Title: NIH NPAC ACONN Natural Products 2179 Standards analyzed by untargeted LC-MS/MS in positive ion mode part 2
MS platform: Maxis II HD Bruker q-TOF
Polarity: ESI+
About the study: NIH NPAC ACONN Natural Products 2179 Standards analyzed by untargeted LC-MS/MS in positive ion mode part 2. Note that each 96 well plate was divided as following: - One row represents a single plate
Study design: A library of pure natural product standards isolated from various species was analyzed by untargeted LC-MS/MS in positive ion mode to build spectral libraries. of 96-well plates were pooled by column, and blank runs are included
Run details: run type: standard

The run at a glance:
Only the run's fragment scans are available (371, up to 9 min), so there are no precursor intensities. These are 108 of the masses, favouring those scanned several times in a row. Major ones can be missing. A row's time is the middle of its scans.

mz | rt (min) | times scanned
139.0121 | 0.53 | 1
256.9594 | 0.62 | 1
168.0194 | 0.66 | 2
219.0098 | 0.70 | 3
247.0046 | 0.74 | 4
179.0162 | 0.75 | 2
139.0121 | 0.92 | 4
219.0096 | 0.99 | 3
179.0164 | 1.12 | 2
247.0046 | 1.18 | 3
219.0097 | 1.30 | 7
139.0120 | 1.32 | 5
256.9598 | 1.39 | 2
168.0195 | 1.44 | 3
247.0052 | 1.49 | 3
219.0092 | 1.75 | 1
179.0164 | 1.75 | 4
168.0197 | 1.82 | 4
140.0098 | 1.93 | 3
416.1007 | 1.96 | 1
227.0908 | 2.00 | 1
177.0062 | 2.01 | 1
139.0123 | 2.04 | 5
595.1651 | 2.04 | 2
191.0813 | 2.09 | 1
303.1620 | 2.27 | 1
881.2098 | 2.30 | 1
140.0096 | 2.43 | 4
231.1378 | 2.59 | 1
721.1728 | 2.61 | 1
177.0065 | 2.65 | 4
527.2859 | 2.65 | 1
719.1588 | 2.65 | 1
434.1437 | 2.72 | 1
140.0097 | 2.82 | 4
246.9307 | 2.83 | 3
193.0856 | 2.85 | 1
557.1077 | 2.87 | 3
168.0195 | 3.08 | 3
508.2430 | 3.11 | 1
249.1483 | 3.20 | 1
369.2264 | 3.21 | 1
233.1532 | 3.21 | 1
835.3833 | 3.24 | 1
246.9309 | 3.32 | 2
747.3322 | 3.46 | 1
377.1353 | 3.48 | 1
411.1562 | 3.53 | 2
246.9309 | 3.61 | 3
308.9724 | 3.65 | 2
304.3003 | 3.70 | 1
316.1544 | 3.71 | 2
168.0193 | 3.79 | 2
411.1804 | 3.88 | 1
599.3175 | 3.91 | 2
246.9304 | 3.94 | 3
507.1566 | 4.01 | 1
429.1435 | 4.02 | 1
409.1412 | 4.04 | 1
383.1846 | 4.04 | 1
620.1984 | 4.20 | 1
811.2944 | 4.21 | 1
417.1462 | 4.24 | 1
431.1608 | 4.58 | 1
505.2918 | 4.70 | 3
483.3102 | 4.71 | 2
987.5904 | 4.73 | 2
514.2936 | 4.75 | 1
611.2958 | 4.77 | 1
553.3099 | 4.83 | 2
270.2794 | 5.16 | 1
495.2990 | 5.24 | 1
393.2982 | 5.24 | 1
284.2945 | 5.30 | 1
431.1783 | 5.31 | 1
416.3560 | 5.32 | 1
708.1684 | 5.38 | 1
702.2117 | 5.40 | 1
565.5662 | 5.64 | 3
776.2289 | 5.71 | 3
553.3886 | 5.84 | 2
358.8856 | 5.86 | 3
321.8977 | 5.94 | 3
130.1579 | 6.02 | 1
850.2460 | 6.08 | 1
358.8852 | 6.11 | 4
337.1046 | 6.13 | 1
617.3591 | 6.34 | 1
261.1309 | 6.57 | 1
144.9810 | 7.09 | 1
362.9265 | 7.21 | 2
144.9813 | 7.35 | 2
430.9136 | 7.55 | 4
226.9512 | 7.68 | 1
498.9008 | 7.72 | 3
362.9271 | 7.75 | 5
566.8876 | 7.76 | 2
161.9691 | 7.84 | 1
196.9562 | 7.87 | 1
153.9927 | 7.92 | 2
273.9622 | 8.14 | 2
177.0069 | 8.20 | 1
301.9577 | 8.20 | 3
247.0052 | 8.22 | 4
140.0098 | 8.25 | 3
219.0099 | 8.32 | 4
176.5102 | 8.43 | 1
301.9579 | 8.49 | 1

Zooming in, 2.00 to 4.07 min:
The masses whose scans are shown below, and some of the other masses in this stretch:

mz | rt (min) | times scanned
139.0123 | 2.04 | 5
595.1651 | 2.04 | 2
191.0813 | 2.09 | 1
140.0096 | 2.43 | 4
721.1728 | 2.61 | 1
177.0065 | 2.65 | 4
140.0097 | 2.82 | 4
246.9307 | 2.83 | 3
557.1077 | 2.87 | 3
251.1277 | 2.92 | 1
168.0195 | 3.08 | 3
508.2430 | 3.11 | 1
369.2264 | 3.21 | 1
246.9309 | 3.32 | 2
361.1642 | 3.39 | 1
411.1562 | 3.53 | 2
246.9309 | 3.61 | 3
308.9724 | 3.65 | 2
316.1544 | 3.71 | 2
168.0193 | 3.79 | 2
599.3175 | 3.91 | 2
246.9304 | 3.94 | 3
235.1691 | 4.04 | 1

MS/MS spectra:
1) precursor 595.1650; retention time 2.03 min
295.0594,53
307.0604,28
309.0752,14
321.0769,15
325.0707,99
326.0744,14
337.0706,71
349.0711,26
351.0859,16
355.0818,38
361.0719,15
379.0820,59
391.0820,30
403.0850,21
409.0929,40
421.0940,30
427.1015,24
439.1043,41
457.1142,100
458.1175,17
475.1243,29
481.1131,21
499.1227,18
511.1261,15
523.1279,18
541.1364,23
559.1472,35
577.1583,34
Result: The ion is C27H31O15+. (p = 1.00)

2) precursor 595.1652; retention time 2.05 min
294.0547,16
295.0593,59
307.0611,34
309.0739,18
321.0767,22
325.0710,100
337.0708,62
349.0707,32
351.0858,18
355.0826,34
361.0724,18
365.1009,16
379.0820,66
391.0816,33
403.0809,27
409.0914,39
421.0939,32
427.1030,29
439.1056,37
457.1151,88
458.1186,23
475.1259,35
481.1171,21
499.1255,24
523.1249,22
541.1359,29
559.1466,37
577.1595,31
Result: The ion is C27H31O15+. (p = 1.00)

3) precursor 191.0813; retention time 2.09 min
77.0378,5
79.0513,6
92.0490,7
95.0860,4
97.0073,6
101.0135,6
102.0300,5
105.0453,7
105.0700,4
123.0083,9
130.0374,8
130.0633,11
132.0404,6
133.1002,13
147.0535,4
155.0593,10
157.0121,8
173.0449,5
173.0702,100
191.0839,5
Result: Ion C10H11N2O2+, likely [M+H]+ of C10H10N2O2; structure open. (p = 0.93).
Ranked candidates for C10H10N2O2 [M+H]+: 2-[(1S)-1-hydroxyethyl]-1H-quinazolin-4-one, CC(O)c1nc(O)c2ccccc2n1: 0.43 | CC(O)c1ncc2cccc(O)c2n1 (in silico): 0.03 | something else: 0.54

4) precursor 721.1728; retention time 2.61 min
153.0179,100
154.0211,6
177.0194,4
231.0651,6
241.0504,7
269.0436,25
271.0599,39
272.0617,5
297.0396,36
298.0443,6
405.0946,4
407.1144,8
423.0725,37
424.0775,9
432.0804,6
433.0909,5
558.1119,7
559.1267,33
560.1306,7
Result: Ion C36H33O16+, likely [M+H]+ of C36H32O16; structure open. (p = 0.94)

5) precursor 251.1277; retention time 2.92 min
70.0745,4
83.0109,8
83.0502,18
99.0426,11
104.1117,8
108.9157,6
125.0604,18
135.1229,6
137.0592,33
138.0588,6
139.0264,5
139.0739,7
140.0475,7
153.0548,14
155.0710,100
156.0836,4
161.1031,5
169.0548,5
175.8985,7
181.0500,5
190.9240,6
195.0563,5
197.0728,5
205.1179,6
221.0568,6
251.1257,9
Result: The ion is C14H19O4+. (p = 0.96)

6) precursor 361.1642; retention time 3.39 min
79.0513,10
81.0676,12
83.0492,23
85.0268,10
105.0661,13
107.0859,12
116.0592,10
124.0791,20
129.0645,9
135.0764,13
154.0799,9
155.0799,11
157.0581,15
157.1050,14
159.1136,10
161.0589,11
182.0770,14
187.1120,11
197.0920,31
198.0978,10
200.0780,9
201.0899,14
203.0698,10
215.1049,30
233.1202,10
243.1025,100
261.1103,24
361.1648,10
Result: The ion is C20H25O6+. (p = 0.98)

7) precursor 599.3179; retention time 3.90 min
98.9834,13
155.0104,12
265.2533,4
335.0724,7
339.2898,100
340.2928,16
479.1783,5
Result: Ion C27H52O12P+, likely [M+H]+ of C27H51O12P; structure open. (p = 0.97)

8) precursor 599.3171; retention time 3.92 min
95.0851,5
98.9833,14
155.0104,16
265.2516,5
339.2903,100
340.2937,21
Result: Ion C27H52O12P+, likely [M+H]+ of C27H51O12P; structure open. (p = 0.97)

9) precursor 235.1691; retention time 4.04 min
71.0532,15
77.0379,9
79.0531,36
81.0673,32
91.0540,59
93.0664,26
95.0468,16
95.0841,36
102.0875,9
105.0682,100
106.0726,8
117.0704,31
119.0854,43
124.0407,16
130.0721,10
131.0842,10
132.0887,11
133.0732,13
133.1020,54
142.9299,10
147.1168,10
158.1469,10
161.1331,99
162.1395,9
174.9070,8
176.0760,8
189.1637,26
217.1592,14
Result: The ion is C15H23O2+. (p = 1.00)

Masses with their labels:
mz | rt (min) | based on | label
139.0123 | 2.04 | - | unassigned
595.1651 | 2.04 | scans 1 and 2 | C27H31O15+
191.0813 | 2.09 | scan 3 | probably C10H10N2O2 [M+H]+
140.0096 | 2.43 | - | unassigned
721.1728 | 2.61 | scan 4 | probably C36H32O16 [M+H]+
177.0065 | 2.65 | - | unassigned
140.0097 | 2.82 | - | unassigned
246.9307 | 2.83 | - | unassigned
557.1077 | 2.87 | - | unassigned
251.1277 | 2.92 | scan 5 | C14H19O4+
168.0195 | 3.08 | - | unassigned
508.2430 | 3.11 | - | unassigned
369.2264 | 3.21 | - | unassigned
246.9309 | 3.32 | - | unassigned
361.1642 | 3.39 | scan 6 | C20H25O6+
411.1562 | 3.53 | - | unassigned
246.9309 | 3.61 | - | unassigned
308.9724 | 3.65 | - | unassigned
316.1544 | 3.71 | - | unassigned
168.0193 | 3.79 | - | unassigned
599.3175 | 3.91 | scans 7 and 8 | probably C27H51O12P [M+H]+
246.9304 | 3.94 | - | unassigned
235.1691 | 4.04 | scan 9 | C15H23O2+